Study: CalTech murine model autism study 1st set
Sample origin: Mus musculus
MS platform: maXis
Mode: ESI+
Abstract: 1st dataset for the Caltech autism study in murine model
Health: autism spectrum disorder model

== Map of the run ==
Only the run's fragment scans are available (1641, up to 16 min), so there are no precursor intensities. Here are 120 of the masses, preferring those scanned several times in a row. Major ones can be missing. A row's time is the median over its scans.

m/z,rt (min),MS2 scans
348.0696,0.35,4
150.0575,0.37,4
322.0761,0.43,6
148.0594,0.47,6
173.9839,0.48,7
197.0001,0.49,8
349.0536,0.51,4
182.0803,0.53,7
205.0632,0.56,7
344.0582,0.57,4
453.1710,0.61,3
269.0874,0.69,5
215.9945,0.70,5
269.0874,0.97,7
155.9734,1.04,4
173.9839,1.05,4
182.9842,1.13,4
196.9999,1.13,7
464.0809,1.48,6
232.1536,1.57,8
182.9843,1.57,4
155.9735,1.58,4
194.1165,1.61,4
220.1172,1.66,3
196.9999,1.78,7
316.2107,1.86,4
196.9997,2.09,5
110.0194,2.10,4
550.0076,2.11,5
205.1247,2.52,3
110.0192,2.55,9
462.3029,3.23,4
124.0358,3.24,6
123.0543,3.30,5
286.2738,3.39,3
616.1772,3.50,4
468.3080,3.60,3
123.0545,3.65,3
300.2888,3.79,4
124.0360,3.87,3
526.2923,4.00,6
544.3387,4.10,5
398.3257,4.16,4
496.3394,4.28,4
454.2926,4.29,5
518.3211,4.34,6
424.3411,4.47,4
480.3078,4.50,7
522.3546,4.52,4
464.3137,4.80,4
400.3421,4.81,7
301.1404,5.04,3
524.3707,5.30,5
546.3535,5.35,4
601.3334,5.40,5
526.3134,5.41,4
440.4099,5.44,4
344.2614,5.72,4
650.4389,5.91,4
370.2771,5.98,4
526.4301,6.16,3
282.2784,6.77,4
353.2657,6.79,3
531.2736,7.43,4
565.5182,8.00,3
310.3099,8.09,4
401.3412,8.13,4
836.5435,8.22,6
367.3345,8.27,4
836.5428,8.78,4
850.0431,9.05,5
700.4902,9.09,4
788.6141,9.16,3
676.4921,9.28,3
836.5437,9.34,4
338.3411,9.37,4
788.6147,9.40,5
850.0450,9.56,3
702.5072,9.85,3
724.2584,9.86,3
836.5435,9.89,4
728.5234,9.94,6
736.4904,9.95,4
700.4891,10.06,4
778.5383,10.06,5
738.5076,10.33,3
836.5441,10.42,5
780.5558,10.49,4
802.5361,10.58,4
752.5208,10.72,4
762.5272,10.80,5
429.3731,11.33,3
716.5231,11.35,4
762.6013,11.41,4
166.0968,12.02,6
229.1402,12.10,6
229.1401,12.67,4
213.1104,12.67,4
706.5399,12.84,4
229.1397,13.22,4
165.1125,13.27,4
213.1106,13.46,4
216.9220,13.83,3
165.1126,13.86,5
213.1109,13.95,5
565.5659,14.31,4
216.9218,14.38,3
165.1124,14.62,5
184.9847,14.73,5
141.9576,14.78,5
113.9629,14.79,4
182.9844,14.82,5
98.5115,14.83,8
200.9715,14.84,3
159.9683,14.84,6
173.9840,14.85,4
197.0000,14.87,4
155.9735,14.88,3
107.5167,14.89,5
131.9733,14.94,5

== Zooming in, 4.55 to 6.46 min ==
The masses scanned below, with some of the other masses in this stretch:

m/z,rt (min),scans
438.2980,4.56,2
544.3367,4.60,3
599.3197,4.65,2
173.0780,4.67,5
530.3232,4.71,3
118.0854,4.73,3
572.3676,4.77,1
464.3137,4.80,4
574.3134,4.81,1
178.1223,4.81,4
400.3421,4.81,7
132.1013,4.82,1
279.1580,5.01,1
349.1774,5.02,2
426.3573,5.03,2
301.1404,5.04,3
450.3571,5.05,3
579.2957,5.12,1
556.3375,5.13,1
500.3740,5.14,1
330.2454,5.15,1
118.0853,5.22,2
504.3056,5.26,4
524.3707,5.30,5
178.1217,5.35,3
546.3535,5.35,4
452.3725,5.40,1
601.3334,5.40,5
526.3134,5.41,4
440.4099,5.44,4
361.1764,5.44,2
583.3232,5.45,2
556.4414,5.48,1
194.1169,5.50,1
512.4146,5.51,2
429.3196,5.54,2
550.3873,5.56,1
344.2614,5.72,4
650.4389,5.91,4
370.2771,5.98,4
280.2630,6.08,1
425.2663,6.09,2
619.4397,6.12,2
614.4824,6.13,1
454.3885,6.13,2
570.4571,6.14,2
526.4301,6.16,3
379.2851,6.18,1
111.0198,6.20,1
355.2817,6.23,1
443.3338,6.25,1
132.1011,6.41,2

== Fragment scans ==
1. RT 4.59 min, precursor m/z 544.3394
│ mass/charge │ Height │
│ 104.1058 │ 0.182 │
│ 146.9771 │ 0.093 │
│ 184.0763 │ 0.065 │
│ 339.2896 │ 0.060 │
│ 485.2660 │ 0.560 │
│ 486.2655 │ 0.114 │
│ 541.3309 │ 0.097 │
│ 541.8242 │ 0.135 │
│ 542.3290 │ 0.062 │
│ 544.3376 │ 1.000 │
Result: Ion formula probably C26H52NNaO7P+. This ion alone may not settle the call.

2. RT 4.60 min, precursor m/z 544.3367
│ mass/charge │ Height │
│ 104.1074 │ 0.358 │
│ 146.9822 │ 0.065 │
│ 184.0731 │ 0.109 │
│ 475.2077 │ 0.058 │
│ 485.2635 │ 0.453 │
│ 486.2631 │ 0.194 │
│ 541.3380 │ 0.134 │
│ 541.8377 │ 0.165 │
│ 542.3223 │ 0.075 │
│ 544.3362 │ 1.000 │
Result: Likely the lipid LPC 18:1 (C26H52NO7P, [M+Na]+). Confidence 0.75.
Annotated peaks:
  104.1074 = C5H14NO+
  146.9822 = C4H4O4P+
  485.2635 = C23H43NaO7P+ loss of C3H9N
  544.3362 = C26H52NNaO7P+ (precursor)

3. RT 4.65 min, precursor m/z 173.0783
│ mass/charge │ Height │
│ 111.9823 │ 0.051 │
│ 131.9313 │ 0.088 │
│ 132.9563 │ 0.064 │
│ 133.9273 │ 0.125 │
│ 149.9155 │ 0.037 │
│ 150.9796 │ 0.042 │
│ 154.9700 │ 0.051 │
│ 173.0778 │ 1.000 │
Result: Ion formula probably C6H14NaO4+. This ion alone may not settle the call.

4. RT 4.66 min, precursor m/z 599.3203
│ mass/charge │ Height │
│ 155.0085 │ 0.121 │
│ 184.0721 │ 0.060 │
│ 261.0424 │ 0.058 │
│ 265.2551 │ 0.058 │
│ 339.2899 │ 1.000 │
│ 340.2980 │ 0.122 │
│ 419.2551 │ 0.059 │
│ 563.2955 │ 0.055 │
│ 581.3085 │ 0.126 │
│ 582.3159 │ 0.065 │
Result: Ion formula probably C27H52O12P+.

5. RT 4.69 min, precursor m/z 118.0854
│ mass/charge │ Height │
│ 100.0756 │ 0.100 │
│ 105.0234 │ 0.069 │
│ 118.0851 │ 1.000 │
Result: Ion formula C5H12NO2+; adduct and structure open. Confidence 1.00.
Annotated peaks:
  100.0756 = C5H10NO+ loss of H2O
  118.0851 = C5H12NO2+ (precursor)

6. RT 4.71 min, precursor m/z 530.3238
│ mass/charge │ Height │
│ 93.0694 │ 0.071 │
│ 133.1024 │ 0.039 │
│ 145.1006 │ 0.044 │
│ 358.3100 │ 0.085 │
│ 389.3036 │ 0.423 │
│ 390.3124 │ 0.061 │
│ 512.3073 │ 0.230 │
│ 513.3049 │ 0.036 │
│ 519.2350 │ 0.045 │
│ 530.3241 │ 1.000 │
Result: Level 3: LPE 22:4 | C27H48NO7P | [M+H]+.
Annotated peaks:
  93.0694 = C7H9+
  145.1006 = C11H13+
  358.3100 = C24H40NO+
  389.3036 = C25H41O3+
  390.3124 = C21H45NO3P+
  512.3073 = C27H47NO6P+ loss of H2O
  530.3241 = C27H49NO7P+ (precursor)

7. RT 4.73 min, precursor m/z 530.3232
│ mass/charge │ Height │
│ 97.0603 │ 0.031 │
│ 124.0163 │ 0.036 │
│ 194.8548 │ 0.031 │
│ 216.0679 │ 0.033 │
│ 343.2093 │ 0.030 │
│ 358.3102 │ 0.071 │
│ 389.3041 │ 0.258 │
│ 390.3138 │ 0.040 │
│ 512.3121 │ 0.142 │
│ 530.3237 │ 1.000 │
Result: Likely the lipid LPE 22:4 (C27H48NO7P, [M+H]+). Confidence 0.75.
Annotated peaks:
  358.3102 = C24H40NO+
  389.3041 = C25H41O3+
  512.3121 = C27H47NO6P+ loss of H2O
  530.3237 = C27H49NO7P+ (precursor)

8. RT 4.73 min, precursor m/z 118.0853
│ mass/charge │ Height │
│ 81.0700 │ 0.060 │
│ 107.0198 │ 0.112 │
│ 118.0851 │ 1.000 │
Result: Ion formula probably C5H12NO2+. This scan alone may not settle the call.

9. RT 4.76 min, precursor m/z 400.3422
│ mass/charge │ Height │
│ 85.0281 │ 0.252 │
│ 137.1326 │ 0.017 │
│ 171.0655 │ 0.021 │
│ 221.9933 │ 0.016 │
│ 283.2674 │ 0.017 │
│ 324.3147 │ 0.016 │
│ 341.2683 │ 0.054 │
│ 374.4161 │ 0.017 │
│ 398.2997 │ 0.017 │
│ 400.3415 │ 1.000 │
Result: Ion formula C23H46NO4+; adduct and structure open. Confidence 0.99. Class: Fatty Acyls.
Annotated peaks:
  85.0281 = C4H5O2+
  137.1326 = C10H17+
  341.2683 = C20H37O4+ loss of C3H9N
  400.3415 = C23H46NO4+ (precursor)

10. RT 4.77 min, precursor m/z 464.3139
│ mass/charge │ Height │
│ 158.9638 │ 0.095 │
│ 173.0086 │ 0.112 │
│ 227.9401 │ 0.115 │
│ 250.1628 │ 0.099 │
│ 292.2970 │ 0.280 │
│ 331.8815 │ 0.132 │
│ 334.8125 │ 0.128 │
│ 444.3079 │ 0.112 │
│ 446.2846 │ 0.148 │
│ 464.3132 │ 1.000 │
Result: Ion formula probably C23H47NO6P+. This scan alone may not settle the call.

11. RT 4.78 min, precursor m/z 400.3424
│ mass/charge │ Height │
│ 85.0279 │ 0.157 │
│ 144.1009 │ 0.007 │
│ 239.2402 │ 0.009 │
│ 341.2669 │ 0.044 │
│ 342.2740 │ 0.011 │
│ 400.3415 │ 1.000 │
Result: Level 3: CAR 16:0 | C23H45NO4 | [M+H]+.
Annotated peaks:
  85.0279 = C4H5O2+
  144.1009 = C7H14NO2+
  341.2669 = C20H37O4+ loss of C3H9N
  400.3415 = C23H46NO4+ (precursor)

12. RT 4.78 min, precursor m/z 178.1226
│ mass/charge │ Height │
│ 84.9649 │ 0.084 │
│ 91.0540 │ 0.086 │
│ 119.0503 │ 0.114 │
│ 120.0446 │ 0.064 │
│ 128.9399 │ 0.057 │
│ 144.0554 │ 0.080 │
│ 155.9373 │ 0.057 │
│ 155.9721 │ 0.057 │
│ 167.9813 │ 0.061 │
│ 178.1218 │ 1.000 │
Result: Ion formula probably C11H16NO+.

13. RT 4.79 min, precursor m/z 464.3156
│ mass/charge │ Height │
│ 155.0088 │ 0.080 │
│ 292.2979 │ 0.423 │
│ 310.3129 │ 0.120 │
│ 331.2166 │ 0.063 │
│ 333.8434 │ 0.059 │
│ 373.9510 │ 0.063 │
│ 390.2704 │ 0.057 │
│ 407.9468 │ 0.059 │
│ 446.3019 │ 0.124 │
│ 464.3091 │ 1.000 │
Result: Ion formula C23H47NO6P+; adduct and structure open. This scan alone may not settle the call.

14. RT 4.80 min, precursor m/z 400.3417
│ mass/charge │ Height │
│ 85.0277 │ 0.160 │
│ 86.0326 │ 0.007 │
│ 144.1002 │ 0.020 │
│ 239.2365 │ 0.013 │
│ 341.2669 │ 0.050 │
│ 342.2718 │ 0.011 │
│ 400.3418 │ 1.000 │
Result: Level 3: CAR 16:0 | C23H45NO4 | [M+H]+.
Annotated peaks:
  85.0277 = C4H5O2+
  144.1002 = C7H14NO2+
  239.2365 = C16H31O+
  341.2669 = C20H37O4+ loss of C3H9N
  400.3418 = C23H46NO4+ (precursor)

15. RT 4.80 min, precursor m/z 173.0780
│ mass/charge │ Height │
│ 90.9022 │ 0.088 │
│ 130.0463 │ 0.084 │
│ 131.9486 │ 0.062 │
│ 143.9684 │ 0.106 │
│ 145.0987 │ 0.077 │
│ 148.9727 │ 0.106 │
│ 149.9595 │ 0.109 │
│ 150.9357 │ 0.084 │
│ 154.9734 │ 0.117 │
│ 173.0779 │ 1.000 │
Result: Ion formula probably C6H14NaO4+. This ion alone may not settle the call.

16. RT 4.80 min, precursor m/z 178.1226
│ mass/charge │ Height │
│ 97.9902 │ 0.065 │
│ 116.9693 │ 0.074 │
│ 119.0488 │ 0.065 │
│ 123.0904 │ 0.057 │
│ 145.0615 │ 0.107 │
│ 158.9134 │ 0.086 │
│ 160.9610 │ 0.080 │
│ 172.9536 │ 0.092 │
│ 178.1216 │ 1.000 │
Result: Ion formula C11H16NO+; adduct and structure open. This scan alone may not settle the call.

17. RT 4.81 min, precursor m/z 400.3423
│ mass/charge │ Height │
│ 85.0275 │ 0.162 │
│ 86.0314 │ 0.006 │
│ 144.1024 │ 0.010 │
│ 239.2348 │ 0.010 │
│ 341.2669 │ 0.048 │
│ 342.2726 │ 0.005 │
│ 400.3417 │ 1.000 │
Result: Ion formula C23H46NO4+; adduct and structure open. Confidence 1.00. Class: Fatty Acyls.
Annotated peaks:
  85.0275 = C4H5O2+
  239.2348 = C16H31O+
  341.2669 = C20H37O4+ loss of C3H9N
  400.3417 = C23H46NO4+ (precursor)

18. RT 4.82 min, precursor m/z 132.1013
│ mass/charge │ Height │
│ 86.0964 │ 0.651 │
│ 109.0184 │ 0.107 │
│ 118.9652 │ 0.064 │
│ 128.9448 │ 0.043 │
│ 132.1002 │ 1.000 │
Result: Ion C6H14NO2+, likely [M+H]+ of C6H13NO2; structure open. Confidence 0.96. Class: Carboxylic acids and derivatives.
Annotated peaks:
  86.0964 = C5H12N+ loss of CH2O2
  132.1002 = C6H14NO2+ (precursor)

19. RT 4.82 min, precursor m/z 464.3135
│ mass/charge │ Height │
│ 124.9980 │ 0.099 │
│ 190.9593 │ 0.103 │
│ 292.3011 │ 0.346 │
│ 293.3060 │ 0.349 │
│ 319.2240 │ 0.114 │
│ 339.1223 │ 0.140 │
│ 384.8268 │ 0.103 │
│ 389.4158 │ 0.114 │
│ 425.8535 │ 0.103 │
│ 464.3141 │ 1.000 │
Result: Ion formula C23H47NO6P+; adduct and structure open. This scan alone may not settle the call.

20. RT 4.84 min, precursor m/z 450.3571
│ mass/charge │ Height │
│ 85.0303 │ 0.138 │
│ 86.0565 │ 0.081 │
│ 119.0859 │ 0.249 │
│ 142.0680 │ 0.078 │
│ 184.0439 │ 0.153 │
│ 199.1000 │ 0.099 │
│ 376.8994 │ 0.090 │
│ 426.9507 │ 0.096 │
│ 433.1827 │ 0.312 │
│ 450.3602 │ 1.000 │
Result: No annotation.

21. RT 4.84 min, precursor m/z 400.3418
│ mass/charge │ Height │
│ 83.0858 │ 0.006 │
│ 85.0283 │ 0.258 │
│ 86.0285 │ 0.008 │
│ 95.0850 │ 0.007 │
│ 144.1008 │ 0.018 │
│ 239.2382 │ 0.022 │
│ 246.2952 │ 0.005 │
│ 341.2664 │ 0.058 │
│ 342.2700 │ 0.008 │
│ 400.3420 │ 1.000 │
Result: Fragments are those of a acylcarnitine. Mass fits CAR 16:0, C23H45NO4, as [M+H]+.
Annotated peaks:
  85.0283 = C4H5O2+
  144.1008 = C7H14NO2+
  341.2664 = C20H37O4+ loss of C3H9N
  400.3420 = C23H46NO4+ (precursor)

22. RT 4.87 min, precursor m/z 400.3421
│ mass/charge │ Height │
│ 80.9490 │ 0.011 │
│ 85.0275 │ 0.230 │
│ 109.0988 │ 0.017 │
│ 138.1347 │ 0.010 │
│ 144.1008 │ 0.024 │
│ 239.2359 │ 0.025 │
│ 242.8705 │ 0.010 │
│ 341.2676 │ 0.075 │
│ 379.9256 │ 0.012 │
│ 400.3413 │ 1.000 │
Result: [M+H]+ of CAR 16:0, C23H45NO4 (rule-based lipid annotation).
Annotated peaks:
  85.0275 = C4H5O2+
  144.1008 = C7H14NO2+
  239.2359 = C16H31O+
  341.2676 = C20H37O4+ loss of C3H9N
  400.3413 = C23H46NO4+ (precursor)

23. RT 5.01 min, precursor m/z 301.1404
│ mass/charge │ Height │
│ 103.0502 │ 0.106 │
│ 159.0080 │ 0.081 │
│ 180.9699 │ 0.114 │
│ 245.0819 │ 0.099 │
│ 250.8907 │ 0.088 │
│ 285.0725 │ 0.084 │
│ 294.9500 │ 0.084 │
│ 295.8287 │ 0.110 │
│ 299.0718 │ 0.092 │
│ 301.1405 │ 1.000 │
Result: Ion formula probably C16H22NaO4+.

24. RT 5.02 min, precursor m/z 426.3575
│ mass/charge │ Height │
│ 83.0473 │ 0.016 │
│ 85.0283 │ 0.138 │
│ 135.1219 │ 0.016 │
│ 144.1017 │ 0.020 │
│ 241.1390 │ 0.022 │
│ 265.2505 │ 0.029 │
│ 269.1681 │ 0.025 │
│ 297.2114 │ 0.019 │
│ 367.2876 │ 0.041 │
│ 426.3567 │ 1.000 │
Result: Ion formula C25H48NO4+; adduct and structure open. Confidence 0.99. Class: Fatty Acyls.
Annotated peaks:
  83.0473 = C5H7O+
  85.0283 = C4H5O2+
  144.1017 = C7H14NO2+
  265.2505 = C18H33O+
  426.3567 = C25H48NO4+ (precursor)

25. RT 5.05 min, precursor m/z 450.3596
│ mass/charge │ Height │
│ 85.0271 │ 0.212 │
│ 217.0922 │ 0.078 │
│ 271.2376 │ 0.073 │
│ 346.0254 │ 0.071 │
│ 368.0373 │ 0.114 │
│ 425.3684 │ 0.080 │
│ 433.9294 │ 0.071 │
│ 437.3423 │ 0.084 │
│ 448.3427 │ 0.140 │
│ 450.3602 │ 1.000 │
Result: Unknown.

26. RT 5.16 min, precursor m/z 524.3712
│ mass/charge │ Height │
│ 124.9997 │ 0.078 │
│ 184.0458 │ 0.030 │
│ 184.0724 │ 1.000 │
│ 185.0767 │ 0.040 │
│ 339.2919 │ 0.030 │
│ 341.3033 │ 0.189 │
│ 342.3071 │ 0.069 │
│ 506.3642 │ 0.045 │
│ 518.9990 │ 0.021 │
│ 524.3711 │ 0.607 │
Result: Ion formula C26H55NO7P+; adduct and structure open. Confidence 0.98. Class: Glycerophospholipids. This scan alone may not settle the call.
Annotated peaks:
  124.9997 = C2H6O4P+
  184.0724 = C5H15NO4P+
  341.3033 = C21H41O3+
  524.3711 = C26H55NO7P+ (precursor)

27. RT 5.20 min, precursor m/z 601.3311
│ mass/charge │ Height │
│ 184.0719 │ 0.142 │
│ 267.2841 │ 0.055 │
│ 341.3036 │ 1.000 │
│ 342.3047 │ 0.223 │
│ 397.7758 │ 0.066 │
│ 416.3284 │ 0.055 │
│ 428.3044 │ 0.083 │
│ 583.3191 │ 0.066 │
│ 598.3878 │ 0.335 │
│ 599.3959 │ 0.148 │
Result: A weak lead: LPI 18:0, C27H53O12P, [M+H]+. Confidence 0.52.
Annotated peaks:
  341.3036 = C21H41O3+
  583.3191 = C27H52O11P+ loss of H2O

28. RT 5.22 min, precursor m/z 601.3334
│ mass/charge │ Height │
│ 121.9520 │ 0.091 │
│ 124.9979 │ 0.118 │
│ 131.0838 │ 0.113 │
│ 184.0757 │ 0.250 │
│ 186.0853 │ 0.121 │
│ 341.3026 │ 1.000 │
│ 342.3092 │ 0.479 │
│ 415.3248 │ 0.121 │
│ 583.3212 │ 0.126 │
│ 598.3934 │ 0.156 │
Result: A weak lead: LPI 18:0, C27H53O12P, [M+H]+. Confidence 0.65.
Annotated peaks:
  124.9979 = C2H6O4P+
  131.0838 = C10H11+
  341.3026 = C21H41O3+
  583.3212 = C27H52O11P+ loss of H2O

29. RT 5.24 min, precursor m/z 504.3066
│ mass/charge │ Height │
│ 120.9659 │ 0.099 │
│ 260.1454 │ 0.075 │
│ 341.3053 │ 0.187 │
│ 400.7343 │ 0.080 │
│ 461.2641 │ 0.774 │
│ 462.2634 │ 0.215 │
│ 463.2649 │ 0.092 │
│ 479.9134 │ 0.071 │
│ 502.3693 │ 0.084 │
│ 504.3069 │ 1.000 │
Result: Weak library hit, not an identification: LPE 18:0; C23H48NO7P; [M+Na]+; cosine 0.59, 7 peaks.

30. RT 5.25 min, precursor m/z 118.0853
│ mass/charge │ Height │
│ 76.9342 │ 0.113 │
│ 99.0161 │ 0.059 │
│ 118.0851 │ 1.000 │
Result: Ion formula probably C5H12NO2+. This scan alone may not settle the call.

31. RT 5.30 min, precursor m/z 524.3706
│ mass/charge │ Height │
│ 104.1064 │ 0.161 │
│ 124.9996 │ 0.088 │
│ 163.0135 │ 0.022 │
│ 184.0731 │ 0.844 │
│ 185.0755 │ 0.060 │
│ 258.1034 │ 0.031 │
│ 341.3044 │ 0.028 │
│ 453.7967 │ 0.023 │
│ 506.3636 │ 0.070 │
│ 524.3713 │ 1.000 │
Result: Lipid: LPC 18:0 (C26H54NO7P, [M+H]+).
Annotated peaks:
  104.1064 = C5H14NO+
  124.9996 = C2H6O4P+

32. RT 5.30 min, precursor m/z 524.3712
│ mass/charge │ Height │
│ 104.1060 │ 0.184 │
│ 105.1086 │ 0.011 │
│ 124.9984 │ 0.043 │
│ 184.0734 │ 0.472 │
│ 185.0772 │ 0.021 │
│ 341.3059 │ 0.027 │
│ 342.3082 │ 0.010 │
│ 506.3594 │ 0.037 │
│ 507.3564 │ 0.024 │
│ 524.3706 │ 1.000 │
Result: lysophosphatidylcholine; LPC 18:0; C26H54NO7P; [M+H]+.
Annotated peaks:
  104.1060 = C5H14NO+
  124.9984 = C2H6O4P+
  506.3594 = C26H53NO6P+ loss of H2O
  524.3706 = C26H55NO7P+ (precursor)

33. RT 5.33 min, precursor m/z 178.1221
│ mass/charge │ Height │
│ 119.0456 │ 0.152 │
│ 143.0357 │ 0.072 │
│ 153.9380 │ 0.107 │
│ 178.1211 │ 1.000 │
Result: Ion formula probably C11H16NO+.

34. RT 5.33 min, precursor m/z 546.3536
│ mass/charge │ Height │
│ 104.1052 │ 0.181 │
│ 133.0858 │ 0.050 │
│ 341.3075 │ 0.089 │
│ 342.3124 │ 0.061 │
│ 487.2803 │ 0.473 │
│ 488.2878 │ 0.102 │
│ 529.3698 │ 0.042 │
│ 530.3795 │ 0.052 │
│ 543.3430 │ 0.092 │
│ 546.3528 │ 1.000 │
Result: Appears at about the same time as scan 31, and together they fit one molecule, C26H54NO7P, as [M+H]+ there and [M+Na]+ here. The ion is then C26H54NNaO7P+.

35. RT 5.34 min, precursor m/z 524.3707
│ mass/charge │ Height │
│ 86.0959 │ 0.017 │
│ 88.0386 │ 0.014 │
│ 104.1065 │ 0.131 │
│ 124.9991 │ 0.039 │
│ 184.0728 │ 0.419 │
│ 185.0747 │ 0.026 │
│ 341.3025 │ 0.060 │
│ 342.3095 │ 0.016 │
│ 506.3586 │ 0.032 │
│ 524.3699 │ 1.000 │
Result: LPC 18:0, C26H54NO7P, [M+H]+; lysophosphatidylcholine by its class-specific fragments.
Annotated peaks:
  86.0959 = C5H12N+
  104.1065 = C5H14NO+
  124.9991 = C2H6O4P+
  184.0728 = C5H15NO4P+
  341.3025 = C21H41O3+
  506.3586 = C26H53NO6P+ loss of H2O
  524.3699 = C26H55NO7P+ (precursor)

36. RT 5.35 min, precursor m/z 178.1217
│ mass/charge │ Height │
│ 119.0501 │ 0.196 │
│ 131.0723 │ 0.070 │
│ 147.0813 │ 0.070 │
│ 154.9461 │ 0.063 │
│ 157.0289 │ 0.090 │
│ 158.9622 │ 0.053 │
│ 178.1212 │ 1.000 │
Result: Ion formula probably C11H16NO+. This scan alone may not settle the call.

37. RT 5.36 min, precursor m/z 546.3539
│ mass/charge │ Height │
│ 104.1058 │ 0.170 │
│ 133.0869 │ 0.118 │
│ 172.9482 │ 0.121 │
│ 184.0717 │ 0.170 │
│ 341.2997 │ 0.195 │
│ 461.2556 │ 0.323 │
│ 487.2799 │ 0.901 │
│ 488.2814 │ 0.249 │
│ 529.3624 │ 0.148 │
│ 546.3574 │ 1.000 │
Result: Comes out with scan 31, and the two masses fit one molecule, C26H54NO7P, as [M+H]+ there and [M+Na]+ here. Without that clue: Mass differences fit C3H9N to 487.2799. Small ions: 104.1058 C5H14NO+. Often a marker: 104.1058 (choline); isomers are possible.

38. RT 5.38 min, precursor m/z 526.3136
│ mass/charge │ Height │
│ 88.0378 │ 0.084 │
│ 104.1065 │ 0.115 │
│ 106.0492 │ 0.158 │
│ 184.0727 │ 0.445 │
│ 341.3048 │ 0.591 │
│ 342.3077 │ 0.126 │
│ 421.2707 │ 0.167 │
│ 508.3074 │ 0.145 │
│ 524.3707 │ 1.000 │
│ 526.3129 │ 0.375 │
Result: Ion formula C24H49NO9P+; adduct and structure open. Confidence 1.00. Class: Glycerophospholipids.
Annotated peaks:
  88.0378 = C3H6NO2+
  104.1065 = C5H14NO+
  106.0492 = C3H8NO3+
  184.0727 = C5H15NO4P+
  341.3048 = C21H41O3+
  421.2707 = C21H42O6P+
  526.3129 = C24H49NO9P+ (precursor)

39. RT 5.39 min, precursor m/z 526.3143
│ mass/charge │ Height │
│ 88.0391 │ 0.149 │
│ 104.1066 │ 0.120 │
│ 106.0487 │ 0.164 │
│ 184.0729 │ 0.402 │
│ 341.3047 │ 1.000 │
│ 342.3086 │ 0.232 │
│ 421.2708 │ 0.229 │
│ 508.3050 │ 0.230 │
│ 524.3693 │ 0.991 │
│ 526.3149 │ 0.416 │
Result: Lipid LPS 18:0 (C24H48NO9P, [M+H]+); chains and positions are not fixed. Confidence 0.90.
Annotated peaks:
  88.0391 = C3H6NO2+
  104.1066 = C5H14NO+
  106.0487 = C3H8NO3+
  341.3047 = C21H41O3+
  421.2708 = C21H42O6P+
  526.3149 = C24H49NO9P+ (precursor)

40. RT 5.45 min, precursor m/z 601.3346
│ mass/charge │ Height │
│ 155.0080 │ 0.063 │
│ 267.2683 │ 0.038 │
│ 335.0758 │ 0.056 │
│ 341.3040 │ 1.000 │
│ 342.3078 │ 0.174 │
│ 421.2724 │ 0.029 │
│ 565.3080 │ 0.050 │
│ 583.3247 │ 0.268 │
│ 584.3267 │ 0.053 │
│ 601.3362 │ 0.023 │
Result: Lipid LPI 18:0 (C27H53O12P, [M+H]+); chains and positions are not fixed. Confidence 0.94.
Annotated peaks:
  341.3040 = C21H41O3+
  565.3080 = C27H50O10P+ loss of 2 H2O
  601.3362 = C27H54O12P+ (precursor)

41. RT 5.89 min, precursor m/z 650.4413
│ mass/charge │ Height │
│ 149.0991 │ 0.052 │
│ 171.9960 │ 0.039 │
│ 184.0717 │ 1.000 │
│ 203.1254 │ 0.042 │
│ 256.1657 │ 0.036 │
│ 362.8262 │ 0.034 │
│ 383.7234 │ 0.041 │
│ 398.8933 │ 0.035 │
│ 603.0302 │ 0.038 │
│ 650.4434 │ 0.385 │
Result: A weak lead: PC 25:1;O, C33H64NO9P, [M+H]+. Confidence 0.58.
Annotated peaks:
  184.0717 = C5H15NO4P+
  203.1254 = C10H19O4+

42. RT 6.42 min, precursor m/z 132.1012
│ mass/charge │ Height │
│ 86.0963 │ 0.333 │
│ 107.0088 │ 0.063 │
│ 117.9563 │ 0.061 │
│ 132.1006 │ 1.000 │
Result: Ion C6H14NO2+, likely [M+H]+ of C6H13NO2; structure open. Confidence 0.98. Class: Carboxylic acids and derivatives.
Annotated peaks:
  86.0963 = C5H12N+ loss of CH2O2
  132.1006 = C6H14NO2+ (precursor)

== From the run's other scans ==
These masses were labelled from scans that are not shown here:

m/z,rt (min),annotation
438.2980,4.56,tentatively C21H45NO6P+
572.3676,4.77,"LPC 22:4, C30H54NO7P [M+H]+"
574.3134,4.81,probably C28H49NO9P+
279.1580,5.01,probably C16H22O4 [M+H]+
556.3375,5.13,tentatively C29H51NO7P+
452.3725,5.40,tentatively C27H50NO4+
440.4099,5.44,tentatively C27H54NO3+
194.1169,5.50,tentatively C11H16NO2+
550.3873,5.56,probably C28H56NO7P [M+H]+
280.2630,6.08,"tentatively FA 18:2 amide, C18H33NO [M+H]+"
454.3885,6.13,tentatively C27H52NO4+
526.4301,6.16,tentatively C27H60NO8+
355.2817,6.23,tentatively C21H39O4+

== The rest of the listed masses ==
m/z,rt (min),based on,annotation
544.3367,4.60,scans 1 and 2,"likely LPC 18:1, C26H52NO7P [M+Na]+"
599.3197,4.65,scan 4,tentatively C27H52O12P+
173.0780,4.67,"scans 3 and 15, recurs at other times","tentatively C6H14NaO4+ (perhaps background, or a peak's tail)"
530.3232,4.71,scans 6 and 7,"LPE 22:4, C27H48NO7P [M+H]+"
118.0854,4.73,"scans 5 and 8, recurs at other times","C5H12NO2+ (perhaps background, or a peak's tail)"
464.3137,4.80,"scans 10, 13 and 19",tentatively C23H47NO6P+
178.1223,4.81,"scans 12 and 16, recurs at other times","tentatively C11H16NO+ (perhaps background, or a peak's tail)"
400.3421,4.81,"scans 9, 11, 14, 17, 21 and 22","CAR 16:0, C23H45NO4 [M+H]+"
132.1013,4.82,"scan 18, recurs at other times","probably C6H13NO2 [M+H]+ (perhaps background, or a peak's tail)"
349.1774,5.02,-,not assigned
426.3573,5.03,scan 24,C25H48NO4+
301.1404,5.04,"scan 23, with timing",probably [M+Na]+ of the molecule that gives 279.1580 (C16H22O4)
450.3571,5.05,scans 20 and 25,not assigned
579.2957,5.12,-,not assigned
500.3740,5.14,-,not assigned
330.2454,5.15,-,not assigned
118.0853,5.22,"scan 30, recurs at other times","tentatively C5H12NO2+ (perhaps background, or a peak's tail)"
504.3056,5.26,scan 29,not assigned
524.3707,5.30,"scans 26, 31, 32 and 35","LPC 18:0, C26H54NO7P [M+H]+"
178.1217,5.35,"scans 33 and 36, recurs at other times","tentatively C11H16NO+ (perhaps background, or a peak's tail)"
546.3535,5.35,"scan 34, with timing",probably [M+Na]+ of the molecule that gives 524.3707 (LPC 18:0)
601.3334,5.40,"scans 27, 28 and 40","LPI 18:0, C27H53O12P [M+H]+"
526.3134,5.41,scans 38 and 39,"LPS 18:0, C24H48NO9P [M+H]+"
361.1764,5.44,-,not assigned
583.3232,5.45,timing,probably [M+H-H2O]+ of the molecule that gives 601.3334 (LPI 18:0)
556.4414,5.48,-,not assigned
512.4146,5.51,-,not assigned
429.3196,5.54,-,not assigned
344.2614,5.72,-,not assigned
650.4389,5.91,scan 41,"tentatively PC 25:1;O, C33H64NO9P [M+H]+"
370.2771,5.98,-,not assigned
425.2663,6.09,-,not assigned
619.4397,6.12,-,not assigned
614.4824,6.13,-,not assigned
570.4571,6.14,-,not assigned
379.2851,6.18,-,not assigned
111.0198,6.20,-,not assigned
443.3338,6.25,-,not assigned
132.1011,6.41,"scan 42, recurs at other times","probably C6H13NO2 [M+H]+ (perhaps background, or a peak's tail)"

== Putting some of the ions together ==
- At 5.01 min, 2 masses probably come from one molecule, C16H22O4: 279.1580 [M+H]+ and 301.1404 [M+Na]+.
- At 5.30 min, 2 masses probably come from one molecule, LPC 18:0 (C26H54NO7P): 524.3707 [M+H]+ and 546.3535 [M+Na]+.
- At 5.40 min, 2 masses probably come from one molecule, LPI 18:0 (C27H53O12P): 601.3334 [M+H]+ and 583.3232 [M+H-H2O]+.